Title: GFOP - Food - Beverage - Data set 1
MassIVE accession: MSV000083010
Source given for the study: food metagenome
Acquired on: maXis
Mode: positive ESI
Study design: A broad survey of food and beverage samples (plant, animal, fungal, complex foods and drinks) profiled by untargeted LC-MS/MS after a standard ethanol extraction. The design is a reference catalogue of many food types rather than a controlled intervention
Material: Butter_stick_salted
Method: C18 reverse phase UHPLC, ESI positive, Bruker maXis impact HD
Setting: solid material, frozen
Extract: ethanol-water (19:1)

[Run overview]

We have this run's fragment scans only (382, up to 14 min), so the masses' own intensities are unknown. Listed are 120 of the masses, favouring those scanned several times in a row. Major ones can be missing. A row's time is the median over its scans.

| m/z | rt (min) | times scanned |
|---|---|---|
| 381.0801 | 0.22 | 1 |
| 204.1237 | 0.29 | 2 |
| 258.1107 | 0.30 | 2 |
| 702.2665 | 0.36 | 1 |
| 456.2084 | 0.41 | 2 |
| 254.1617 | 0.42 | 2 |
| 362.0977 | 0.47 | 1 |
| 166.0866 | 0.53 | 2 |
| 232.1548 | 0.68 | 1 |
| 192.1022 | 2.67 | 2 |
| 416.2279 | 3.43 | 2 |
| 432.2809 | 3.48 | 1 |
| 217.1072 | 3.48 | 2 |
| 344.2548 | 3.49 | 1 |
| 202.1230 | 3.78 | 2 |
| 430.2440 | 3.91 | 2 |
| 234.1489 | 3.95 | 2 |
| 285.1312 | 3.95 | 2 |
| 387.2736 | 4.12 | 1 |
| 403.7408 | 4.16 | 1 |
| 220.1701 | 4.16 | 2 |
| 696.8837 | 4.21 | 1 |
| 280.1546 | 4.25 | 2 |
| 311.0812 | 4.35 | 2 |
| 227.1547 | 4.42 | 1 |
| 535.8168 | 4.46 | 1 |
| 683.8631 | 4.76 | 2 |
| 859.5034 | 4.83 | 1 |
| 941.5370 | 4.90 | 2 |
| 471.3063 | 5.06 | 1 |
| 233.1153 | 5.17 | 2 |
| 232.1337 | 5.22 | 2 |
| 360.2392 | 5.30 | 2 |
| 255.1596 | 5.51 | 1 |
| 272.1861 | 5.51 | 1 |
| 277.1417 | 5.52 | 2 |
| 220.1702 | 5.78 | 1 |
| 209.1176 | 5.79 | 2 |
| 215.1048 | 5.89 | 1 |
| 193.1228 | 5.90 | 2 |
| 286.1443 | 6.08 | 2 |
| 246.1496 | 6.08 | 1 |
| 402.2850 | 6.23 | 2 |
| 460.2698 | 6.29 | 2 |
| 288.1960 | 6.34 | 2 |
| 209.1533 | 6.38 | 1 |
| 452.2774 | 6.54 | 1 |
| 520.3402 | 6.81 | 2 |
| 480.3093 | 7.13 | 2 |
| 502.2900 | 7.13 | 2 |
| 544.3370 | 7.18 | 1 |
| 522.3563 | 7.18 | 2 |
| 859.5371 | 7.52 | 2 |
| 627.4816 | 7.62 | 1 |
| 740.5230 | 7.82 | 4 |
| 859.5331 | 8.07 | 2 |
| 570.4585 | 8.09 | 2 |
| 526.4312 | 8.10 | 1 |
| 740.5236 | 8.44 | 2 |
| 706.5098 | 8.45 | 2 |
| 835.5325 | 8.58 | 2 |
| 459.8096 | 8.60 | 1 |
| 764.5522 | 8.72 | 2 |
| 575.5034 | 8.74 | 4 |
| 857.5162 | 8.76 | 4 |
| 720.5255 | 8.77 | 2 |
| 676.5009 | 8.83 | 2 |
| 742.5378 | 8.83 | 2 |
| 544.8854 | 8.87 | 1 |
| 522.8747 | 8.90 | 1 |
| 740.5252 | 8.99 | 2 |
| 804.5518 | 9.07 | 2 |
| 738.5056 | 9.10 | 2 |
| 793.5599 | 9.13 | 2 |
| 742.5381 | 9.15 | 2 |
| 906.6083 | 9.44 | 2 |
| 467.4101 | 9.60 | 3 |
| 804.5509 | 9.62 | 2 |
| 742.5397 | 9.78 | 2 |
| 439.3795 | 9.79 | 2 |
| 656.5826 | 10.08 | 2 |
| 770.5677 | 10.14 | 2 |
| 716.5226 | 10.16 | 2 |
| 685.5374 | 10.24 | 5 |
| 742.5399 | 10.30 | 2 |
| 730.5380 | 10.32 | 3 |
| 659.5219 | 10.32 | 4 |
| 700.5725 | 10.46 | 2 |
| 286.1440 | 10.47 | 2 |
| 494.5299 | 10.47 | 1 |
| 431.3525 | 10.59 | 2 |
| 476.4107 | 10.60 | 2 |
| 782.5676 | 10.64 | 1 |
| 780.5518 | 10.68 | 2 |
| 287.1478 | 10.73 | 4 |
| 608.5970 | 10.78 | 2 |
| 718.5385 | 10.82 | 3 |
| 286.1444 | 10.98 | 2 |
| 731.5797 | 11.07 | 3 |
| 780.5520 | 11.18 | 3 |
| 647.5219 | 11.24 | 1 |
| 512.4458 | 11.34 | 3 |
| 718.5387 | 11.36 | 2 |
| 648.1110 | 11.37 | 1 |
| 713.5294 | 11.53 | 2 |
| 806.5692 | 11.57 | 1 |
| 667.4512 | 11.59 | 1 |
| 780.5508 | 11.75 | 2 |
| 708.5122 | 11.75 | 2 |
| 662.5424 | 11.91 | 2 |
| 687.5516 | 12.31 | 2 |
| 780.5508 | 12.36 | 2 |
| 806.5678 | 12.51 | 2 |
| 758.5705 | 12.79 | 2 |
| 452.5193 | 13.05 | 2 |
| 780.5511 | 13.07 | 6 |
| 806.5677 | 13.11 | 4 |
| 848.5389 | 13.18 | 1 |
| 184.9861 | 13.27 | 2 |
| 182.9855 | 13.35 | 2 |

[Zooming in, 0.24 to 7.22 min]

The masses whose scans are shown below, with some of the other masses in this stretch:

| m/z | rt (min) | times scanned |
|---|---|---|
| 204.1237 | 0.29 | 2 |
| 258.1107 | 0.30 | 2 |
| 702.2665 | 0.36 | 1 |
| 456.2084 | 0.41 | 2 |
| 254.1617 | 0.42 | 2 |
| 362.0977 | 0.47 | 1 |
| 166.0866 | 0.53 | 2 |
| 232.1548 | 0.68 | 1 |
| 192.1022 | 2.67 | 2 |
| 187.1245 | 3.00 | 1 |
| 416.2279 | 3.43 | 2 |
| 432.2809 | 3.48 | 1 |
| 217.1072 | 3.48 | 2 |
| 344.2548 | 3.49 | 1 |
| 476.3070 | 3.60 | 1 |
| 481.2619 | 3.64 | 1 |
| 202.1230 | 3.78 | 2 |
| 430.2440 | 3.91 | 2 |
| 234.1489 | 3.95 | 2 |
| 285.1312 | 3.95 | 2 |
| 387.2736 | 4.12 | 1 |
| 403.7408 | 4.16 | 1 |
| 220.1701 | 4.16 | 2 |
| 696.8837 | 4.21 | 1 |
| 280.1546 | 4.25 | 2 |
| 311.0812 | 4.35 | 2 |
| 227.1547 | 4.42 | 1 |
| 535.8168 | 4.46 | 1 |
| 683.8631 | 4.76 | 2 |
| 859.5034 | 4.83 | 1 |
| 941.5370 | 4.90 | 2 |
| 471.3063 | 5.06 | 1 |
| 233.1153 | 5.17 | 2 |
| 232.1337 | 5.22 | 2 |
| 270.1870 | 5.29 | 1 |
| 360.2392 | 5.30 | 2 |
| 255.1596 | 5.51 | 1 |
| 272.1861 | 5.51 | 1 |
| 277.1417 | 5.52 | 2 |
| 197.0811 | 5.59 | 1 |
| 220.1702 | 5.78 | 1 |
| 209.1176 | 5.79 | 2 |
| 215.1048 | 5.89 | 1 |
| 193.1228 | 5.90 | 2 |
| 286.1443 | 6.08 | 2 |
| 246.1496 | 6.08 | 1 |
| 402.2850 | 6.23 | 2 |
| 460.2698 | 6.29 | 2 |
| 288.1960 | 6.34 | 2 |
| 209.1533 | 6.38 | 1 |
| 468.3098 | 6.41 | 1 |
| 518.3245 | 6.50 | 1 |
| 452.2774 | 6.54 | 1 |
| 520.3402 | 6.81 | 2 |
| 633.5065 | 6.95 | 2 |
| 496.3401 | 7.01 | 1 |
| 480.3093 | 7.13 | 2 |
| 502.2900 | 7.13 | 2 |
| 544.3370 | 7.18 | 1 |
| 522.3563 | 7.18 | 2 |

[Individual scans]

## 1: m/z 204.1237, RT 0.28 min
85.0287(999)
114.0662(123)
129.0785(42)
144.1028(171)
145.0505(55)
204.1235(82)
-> The ion is C9H18NO4+.
Fragment ions: 85.0287 = C4H5O2+; 144.1028 = C7H14NO2+ (loss of C2H4O2); 145.0505 = C6H9O4+ (loss of C3H9N); 204.1235 = precursor

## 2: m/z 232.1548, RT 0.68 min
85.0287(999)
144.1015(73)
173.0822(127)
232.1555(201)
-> The ion is C11H22NO4+. Class: Fatty Acyls.
Fragment ions: 85.0287 = C4H5O2+; 144.1015 = C7H14NO2+ (loss of C4H8O2); 232.1555 = precursor

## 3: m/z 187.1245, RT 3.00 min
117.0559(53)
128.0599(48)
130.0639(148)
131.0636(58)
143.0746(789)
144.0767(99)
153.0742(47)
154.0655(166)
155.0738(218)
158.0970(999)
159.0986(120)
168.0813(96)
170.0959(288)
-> Small ions: 158.0970 C11H12N+.

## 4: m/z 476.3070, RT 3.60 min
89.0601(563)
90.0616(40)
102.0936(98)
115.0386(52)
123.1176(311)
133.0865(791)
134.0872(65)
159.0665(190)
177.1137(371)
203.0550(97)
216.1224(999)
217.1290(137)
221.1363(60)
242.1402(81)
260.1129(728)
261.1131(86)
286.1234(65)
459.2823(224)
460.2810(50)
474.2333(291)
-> The ion is C20H46NO11+. Class: Organooxygen compounds.
Fragment ions: 89.0601 = C4H9O2+; 115.0386 = C5H7O3+; 123.1176 = C9H15+; 133.0865 = C6H13O3+; 203.0550 = C8H11O6+; 216.1224 = C10H18NO4+; 242.1402 = C12H20NO4+; 260.1129 = C11H18NO6+; 261.1131 = C15H17O4+; 459.2823 = C20H43O11+ (loss of NH3)

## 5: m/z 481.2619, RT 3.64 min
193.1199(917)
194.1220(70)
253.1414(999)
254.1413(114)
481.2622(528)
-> Likely decaethylene glycol, OCCOCCOCCOCCOCCOCCOCCOCCOCCOCCO (C20H42O11, [M+Na]+). Another ion of the same compound would help confirm this.

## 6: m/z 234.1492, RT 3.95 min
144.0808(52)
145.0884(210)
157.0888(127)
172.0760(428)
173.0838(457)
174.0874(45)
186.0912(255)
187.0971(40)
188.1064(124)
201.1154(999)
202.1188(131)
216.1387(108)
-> The ion is C14H20NO2+. Class: Indoles and derivatives.
Fragment ions: 144.0808 = C10H10N+ (loss of C4H10O2); 145.0884 = C10H11N+•; 157.0888 = C11H11N+•; 172.0760 = C11H10NO+; 173.0838 = C11H11NO+•; 186.0912 = C12H12NO+; 188.1064 = C12H14NO+ (loss of C2H6O); 201.1154 = C13H15NO+•; 216.1387 = C14H18NO+ (loss of H2O)

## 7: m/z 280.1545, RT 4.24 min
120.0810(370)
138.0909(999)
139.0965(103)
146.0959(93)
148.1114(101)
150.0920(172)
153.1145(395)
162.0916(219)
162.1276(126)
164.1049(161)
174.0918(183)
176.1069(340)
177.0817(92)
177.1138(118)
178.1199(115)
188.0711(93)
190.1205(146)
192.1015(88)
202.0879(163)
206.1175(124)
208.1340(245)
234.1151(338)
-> The ion is C15H22NO4+.
Fragment ions: 120.0810 = C8H10N+; 138.0909 = C8H12NO+; 146.0959 = C10H12N+; 148.1114 = C10H14N+; 150.0920 = C9H12NO+; 162.0916 = C10H12NO+; 162.1276 = C11H16N+; 174.0918 = C11H12NO+; 176.1069 = C11H14NO+; 192.1015 = C11H14NO2+ (loss of C4H8O2); 206.1175 = C12H16NO2+ (loss of C3H6O2); 208.1340 = C12H18NO2+ (loss of C3H4O2)

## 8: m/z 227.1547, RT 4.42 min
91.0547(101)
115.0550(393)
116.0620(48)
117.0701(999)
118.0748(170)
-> Ion C15H19N2+, likely [M+H]+ of C15H18N2; structure open.
Fragment ions: 91.0547 = C7H7+; 115.0550 = C9H7+; 117.0701 = C9H9+

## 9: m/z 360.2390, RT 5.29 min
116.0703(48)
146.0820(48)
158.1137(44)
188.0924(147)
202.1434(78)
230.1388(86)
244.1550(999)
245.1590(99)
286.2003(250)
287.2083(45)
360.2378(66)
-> Tentative formulas, best first: C18H34NO6+, score 0.82. Assuming C18H34NO6+: assigned ions: 286.2003 C15H28NO4+, 244.1550 C12H22NO4+, 230.1388 C11H20NO4+, 202.1434 C10H20NO3+, 188.0924 C8H14NO4+, 146.0820 C6H12NO3+, 116.0703 C5H10NO2+.

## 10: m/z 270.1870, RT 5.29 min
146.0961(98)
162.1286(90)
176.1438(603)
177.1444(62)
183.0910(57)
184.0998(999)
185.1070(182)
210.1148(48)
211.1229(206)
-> Ion formula probably C18H24NO+. A better scan would help confirm this. Much of the strong signal is not assigned to this ion.

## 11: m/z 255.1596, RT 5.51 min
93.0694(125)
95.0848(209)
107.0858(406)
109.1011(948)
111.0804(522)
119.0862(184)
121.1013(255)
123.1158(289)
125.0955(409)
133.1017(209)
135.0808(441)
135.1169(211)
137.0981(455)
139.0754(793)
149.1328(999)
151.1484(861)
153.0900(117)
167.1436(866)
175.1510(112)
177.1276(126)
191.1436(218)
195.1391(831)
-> The ion is C14H23O4+.
Fragment ions: 93.0694 = C7H9+; 95.0848 = C7H11+; 107.0858 = C8H11+; 109.1011 = C8H13+; 111.0804 = C7H11O+; 119.0862 = C9H11+; 121.1013 = C9H13+; 125.0955 = C8H13O+; 133.1017 = C10H13+; 135.0808 = C9H11O+; 135.1169 = C10H15+; 139.0754 = C8H11O2+; 149.1328 = C11H17+; 151.1484 = C11H19+; 167.1436 = C11H19O+ (loss of C3H4O3); 177.1276 = C12H17O+ (loss of C2H6O3); 191.1436 = C13H19O+ (loss of CH2O2 + H2O); 195.1391 = C12H19O2+ (loss of C2H4O2)

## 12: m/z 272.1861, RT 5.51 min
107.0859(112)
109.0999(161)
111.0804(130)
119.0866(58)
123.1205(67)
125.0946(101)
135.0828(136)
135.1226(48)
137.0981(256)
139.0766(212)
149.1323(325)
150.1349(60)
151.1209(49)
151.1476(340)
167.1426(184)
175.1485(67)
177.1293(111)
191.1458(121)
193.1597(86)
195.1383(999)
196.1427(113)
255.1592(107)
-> Ion C14H26NO4+, likely [M+NH4]+ of C14H22O4; structure open.
Fragment ions: 107.0859 = C8H11+; 111.0804 = C7H11O+; 119.0866 = C9H11+; 149.1323 = C11H17+; 151.1476 = C11H19+; 167.1426 = C11H19O+; 175.1485 = C13H19+; 193.1597 = C13H21O+ (loss of CH5NO3); 195.1383 = C12H19O2+ (loss of C2H7NO2); 255.1592 = C14H23O4+ (loss of NH3)

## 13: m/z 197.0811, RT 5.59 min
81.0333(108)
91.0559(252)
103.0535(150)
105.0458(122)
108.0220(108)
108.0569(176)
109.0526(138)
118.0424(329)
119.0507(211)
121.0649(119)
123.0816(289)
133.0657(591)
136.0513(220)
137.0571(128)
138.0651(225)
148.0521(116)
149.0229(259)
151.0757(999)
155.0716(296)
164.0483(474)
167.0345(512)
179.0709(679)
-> Tentatively Xanthoxylin, COc1cc(O)c(C(C)=O)c(OC)c1 or a related isomer (C10H12O4, [M+H]+).
Fragment ions: 81.0333 = C5H5O+; 103.0535 = C8H7+ (loss of C2H6O4); 108.0569 = C7H8O+•; 118.0424 = C8H6O+•; 121.0649 = C8H9O+ (loss of C2H4O3); 123.0816 = C8H11O+ (loss of C2H2O3); 133.0657 = C9H9O+ (loss of CH2O2 + H2O); 136.0513 = C8H8O2+•; 148.0521 = C9H8O2+•; 149.0229 = C8H5O3+; 151.0757 = C9H11O2+ (loss of CH2O2); 167.0345 = C8H7O4+ (loss of C2H6); 179.0709 = C10H11O3+ (loss of H2O)

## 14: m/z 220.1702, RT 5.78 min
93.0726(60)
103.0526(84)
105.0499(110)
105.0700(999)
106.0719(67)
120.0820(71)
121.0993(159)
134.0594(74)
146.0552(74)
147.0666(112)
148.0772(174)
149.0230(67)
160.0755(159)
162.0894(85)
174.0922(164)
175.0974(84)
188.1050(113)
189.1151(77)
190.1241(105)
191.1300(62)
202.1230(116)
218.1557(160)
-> The ion is C14H22NO+.

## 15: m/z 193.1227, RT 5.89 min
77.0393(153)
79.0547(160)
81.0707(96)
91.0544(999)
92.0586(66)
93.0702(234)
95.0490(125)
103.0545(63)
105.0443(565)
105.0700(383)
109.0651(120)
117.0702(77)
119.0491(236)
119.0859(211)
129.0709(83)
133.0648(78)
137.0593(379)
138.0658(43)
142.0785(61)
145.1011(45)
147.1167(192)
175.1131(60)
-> Tentatively Senkyunolide A, CCCCC1OC(=O)C2=C1CCC=C2 (C12H16O2, [M+H]+).
Possible structures for C12H16O2 [M+H]+ (probability): Senkyunolide A, CCCCC1OC(=O)C2=C1CCC=C2 (0.57); 3-butan-2-yl-4,5-dihydro-3H-2-benzofuran-1-one, CCC(C)C1OC(=O)C2=C1CCC=C2 (0.05); not listed (0.38)
Fragment ions: 77.0393 = C6H5+; 79.0547 = C6H7+; 81.0707 = C6H9+; 91.0544 = C7H7+; 93.0702 = C7H9+; 95.0490 = C6H7O+ (loss of C6H10O); 103.0545 = C8H7+ (loss of C4H10O2); 105.0700 = C8H9+ (loss of C4H8O2); 109.0651 = C7H9O+ (loss of C5H8O); 117.0702 = C9H9+ (loss of C3H8O2); 119.0491 = C8H7O+ (loss of C4H10O); 119.0859 = C9H11+ (loss of C3H6O2); 129.0709 = C10H9+; 133.0648 = C9H9O+ (loss of C3H8O); 137.0593 = C8H9O2+ (loss of C4H8); 145.1011 = C11H13+ (loss of CH4O2); 147.1167 = C11H15+ (loss of CH2O2)

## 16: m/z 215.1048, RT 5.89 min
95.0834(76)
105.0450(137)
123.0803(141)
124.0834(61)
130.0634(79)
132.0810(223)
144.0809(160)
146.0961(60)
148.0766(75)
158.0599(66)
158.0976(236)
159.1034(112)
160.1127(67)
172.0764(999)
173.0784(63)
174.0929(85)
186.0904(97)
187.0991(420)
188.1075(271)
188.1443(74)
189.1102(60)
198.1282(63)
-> Elutes with scan 15, and the two masses fit one molecule, C12H16O2, as [M+H]+ there and [M+Na]+ here. The ion is then C12H16NaO2+.

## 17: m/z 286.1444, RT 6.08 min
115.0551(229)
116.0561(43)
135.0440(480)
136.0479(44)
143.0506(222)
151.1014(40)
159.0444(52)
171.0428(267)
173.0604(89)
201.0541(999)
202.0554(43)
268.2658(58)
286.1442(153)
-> Level 2: Piperine | C17H19NO3 | [M+H]+ | O=C(C=CC=Cc1ccc2c(c1)OCO2)N1CCCCC1. Compound class: Alkaloids and derivatives.
Fragment ions: 115.0551 = C9H7+; 135.0440 = C8H7O2+; 159.0444 = C10H7O2+; 173.0604 = C11H9O2+ (*C=CC=Cc1ccc2c(c1)OCO2); 201.0541 = C12H9O3+ (*C(=O)C=CC=Cc1ccc2c(c1)OCO2); 286.1442 = precursor

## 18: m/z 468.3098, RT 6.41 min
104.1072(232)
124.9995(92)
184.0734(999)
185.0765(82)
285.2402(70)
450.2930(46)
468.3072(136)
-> [M+H]+ of LPC 14:0, C22H46NO7P (rule-based lipid annotation). The spectrum gives chain length, not branching or attachment site.
Fragment ions: 104.1072 = C5H14NO+; 124.9995 = C2H6O4P+; 184.0734 = C5H15NO4P+; 468.3072 = precursor

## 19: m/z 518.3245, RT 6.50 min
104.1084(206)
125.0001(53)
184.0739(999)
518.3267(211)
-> LPC 18:3, C26H48NO7P, [M+H]+; lysophosphatidylcholine by its class-specific fragments.
Fragment ions: 125.0001 = C2H6O4P+; 184.0739 = C5H15NO4P+; 518.3267 = precursor

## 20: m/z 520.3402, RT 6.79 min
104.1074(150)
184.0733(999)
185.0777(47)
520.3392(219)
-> LPC 18:2, C26H50NO7P, [M+H]+; lysophosphatidylcholine by its class-specific fragments. The chain is known only by its carbons and double bonds.
Fragment ions: 104.1074 = C5H14NO+; 184.0733 = C5H15NO4P+; 520.3392 = precursor

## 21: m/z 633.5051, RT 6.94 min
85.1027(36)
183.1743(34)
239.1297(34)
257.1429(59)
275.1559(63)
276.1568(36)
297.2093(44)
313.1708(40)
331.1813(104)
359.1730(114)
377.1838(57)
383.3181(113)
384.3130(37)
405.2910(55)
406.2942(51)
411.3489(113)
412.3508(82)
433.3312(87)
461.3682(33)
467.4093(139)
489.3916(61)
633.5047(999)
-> Ion formula probably C37H70NaO6+. A better scan would help confirm this.

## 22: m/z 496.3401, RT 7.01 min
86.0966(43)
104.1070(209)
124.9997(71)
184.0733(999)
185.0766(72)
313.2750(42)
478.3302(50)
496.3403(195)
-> Level 3: LPC 16:0 | C24H50NO7P | [M+H]+.
Fragment ions: 86.0966 = C5H12N+; 104.1070 = C5H14NO+; 124.9997 = C2H6O4P+; 184.0733 = C5H15NO4P+; 313.2750 = C19H37O3+; 478.3302 = C24H49NO6P+ (loss of H2O); 496.3403 = precursor

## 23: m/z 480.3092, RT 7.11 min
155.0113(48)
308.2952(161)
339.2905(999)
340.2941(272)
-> Fragments are those of a lysophosphatidylethanolamine. Mass fits LPE 18:1, C23H46NO7P, as [M+H]+.
Fragment ions: 155.0113 = C3H8O5P+; 308.2952 = C20H38NO+; 339.2905 = C21H39O3+

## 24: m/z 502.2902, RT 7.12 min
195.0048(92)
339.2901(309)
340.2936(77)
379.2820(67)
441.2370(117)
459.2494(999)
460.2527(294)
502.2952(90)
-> Elutes with scan 23, and the two masses fit one molecule, C23H46NO7P, as [M+H]+ there and [M+Na]+ here. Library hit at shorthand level: LPE 18:1 | C23H46NO7P | [M+Na]+. Compound class: lysophosphatidylethanolamine.
Fragment ions: 339.2901 = C21H39O3+; 379.2820 = C21H40NaO4+; 441.2370 = C21H39NaO6P+ (loss of C2H7NO); 459.2494 = C21H41NaO7P+ (loss of C2H5N); 502.2952 = precursor

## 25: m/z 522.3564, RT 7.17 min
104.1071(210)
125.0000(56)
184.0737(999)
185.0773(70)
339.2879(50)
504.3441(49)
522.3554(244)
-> Fragments are those of a lysophosphatidylcholine. Mass fits LPC 18:1, C26H52NO7P, as [M+H]+.
Fragment ions: 104.1071 = C5H14NO+; 125.0000 = C2H6O4P+; 184.0737 = C5H15NO4P+; 504.3441 = C26H51NO6P+ (loss of H2O); 522.3554 = precursor

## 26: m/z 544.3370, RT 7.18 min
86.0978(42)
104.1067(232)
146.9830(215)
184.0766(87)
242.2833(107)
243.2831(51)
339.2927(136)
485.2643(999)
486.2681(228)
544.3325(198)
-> Appears at about the same time as scan 25, and together they fit one molecule, C26H52NO7P, as [M+H]+ there and [M+Na]+ here. So this ion is probably C26H52NNaO7P+.
Fragment ions: 104.1067 = C5H14NO+; 146.9830 = C2H5NaO4P+; 184.0766 = C12H10NO+; 242.2833 = C16H36N+; 339.2927 = C24H37N+•; 485.2643 = C23H43NaO7P+ (loss of C3H9N); 544.3325 = precursor

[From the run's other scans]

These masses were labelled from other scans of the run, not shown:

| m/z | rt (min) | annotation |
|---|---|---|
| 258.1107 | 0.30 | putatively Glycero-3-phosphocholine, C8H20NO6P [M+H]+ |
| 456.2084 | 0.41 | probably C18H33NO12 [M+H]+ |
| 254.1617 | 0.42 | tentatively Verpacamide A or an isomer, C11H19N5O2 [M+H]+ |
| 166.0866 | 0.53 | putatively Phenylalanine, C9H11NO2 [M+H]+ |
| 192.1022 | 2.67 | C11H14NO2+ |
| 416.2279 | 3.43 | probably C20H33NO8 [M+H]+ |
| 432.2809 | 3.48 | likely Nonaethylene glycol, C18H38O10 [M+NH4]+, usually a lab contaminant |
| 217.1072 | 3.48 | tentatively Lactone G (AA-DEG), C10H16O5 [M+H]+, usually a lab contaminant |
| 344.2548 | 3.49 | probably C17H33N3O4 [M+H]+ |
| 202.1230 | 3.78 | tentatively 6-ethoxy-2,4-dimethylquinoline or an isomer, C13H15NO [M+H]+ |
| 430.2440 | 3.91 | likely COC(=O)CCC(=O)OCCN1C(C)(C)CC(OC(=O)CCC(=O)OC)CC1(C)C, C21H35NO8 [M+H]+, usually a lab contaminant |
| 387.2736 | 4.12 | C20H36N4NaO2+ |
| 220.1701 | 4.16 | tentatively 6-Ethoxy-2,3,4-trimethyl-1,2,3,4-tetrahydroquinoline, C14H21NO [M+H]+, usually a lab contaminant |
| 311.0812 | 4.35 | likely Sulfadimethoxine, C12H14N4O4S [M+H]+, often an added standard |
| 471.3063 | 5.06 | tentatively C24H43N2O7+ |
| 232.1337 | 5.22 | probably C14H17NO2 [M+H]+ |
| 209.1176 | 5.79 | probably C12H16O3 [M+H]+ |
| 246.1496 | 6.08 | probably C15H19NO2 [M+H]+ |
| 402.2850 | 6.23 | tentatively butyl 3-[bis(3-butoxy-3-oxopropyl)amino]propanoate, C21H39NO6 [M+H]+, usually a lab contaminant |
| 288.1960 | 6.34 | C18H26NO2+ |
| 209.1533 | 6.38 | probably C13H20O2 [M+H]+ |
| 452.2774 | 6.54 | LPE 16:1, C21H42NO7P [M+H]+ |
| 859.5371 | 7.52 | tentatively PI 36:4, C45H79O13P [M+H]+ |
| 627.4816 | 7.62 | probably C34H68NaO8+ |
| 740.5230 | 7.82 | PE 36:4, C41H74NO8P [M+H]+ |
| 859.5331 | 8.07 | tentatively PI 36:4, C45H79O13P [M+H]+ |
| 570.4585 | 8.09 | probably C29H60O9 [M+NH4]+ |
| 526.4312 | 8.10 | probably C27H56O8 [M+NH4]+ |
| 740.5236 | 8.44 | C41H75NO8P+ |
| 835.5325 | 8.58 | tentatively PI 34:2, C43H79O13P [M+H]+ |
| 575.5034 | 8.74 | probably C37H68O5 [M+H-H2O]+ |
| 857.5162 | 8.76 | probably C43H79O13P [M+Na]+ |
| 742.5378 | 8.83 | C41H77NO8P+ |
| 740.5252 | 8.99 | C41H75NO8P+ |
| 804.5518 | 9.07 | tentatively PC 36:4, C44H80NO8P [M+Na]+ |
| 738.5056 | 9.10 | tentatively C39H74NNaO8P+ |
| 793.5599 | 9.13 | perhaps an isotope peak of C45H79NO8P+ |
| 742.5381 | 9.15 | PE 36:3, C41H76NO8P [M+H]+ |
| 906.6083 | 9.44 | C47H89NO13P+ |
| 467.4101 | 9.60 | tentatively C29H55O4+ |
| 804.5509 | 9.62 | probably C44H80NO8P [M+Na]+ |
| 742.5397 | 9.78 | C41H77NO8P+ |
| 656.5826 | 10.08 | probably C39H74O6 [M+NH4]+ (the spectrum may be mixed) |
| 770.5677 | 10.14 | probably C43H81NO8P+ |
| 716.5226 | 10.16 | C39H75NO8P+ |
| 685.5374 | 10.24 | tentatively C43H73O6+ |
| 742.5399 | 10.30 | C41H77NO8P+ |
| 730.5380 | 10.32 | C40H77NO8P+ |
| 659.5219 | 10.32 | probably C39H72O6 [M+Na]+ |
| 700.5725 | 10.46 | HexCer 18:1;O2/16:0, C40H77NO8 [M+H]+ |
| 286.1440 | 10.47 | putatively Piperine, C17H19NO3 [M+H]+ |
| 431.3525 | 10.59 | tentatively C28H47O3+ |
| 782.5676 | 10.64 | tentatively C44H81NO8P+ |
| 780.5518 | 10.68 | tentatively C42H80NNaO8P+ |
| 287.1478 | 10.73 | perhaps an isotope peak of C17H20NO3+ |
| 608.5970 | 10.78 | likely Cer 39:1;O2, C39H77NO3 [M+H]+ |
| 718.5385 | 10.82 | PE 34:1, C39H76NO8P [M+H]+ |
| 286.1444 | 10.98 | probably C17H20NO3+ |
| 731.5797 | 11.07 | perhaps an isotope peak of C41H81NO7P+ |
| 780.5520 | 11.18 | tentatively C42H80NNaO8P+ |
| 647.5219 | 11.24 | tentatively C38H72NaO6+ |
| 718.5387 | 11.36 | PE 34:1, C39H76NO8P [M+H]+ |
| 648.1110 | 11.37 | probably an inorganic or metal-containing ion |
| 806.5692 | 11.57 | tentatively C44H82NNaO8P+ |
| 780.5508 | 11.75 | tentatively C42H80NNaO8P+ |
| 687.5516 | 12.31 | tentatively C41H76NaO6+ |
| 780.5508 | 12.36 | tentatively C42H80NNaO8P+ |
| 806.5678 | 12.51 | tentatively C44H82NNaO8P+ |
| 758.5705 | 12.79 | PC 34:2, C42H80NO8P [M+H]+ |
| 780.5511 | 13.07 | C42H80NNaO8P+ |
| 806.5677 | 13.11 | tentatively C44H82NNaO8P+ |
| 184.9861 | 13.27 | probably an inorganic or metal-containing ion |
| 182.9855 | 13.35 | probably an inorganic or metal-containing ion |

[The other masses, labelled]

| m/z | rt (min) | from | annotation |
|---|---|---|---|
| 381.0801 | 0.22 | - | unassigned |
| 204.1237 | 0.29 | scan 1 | C9H18NO4+ |
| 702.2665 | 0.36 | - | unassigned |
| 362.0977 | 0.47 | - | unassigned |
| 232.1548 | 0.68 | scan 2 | C11H22NO4+ |
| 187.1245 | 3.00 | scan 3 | unassigned |
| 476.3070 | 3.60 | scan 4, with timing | probably [M+NH4]+ of the molecule that gives 481.2619 (likely decaethylene glycol), usually a lab contaminant |
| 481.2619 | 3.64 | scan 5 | likely decaethylene glycol, C20H42O11 [M+Na]+, usually a lab contaminant |
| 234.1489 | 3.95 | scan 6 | C14H20NO2+ |
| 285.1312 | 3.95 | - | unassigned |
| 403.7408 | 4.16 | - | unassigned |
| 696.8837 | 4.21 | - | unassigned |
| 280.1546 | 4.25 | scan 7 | C15H22NO4+ |
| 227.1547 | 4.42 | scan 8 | probably C15H18N2 [M+H]+ |
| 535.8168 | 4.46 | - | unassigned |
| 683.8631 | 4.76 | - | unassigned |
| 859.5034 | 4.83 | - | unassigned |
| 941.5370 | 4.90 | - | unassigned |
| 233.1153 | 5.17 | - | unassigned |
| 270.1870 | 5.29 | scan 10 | tentatively C18H24NO+ (the spectrum may be mixed) |
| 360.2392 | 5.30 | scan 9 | unassigned |
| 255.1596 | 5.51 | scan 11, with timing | probably [M+H]+ of the molecule that gives 272.1861 (C14H22O4) |
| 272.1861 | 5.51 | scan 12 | probably C14H22O4 [M+NH4]+ |
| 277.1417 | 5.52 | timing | probably [M+Na]+ of the molecule that gives 272.1861 (C14H22O4) |
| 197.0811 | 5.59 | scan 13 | tentatively Xanthoxylin or an isomer, C10H12O4 [M+H]+ |
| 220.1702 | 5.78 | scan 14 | probably C14H22NO+ |
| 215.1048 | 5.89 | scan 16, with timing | probably [M+Na]+ of the molecule that gives 193.1228 (tentatively Senkyunolide A) |
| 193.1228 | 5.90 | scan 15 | tentatively Senkyunolide A, C12H16O2 [M+H]+ |
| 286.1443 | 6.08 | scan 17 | putatively Piperine, C17H19NO3 [M+H]+ |
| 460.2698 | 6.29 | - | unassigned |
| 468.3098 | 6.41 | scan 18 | LPC 14:0, C22H46NO7P [M+H]+ |
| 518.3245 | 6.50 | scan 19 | LPC 18:3, C26H48NO7P [M+H]+ |
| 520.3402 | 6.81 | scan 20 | LPC 18:2, C26H50NO7P [M+H]+ |
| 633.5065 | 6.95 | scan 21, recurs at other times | tentatively C37H70NaO6+ (perhaps background, or a peak's tail) |
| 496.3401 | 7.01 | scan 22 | LPC 16:0, C24H50NO7P [M+H]+ |
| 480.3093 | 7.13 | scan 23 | LPE 18:1, C23H46NO7P [M+H]+ |
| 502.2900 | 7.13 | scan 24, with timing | probably [M+Na]+ of the molecule that gives 480.3093 (LPE 18:1) |
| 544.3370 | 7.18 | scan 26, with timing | probably [M+Na]+ of the molecule that gives 522.3563 (LPC 18:1) |
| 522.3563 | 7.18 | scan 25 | LPC 18:1, C26H52NO7P [M+H]+ |
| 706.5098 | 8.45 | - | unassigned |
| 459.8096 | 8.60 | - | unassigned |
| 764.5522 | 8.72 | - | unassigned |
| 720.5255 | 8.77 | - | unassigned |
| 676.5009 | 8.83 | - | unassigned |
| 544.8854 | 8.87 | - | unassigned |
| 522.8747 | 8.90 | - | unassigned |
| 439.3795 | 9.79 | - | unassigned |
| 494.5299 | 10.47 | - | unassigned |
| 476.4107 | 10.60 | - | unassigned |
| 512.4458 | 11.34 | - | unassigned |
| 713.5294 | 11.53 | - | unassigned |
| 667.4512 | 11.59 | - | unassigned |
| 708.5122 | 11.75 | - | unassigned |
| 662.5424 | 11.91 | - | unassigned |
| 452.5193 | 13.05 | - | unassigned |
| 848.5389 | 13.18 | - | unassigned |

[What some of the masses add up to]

- At 3.64 min, 2 masses probably come from one molecule, likely decaethylene glycol (C20H42O11), usually a lab contaminant: 481.2619 [M+Na]+ and 476.3070 [M+NH4]+.
- At 5.51 min, 3 masses probably come from one molecule, C14H22O4: 272.1861 [M+NH4]+, 255.1596 [M+H]+ and 277.1417 [M+Na]+.
- At 5.90 min, 2 masses probably come from one molecule, tentatively Senkyunolide A (C12H16O2): 193.1228 [M+H]+ and 215.1048 [M+Na]+.
- At 7.13 min, 2 masses probably come from one molecule, LPE 18:1 (C23H46NO7P): 480.3093 [M+H]+ and 502.2900 [M+Na]+.
- At 7.18 min, 2 masses probably come from one molecule, LPC 18:1 (C26H52NO7P): 522.3563 [M+H]+ and 544.3370 [M+Na]+.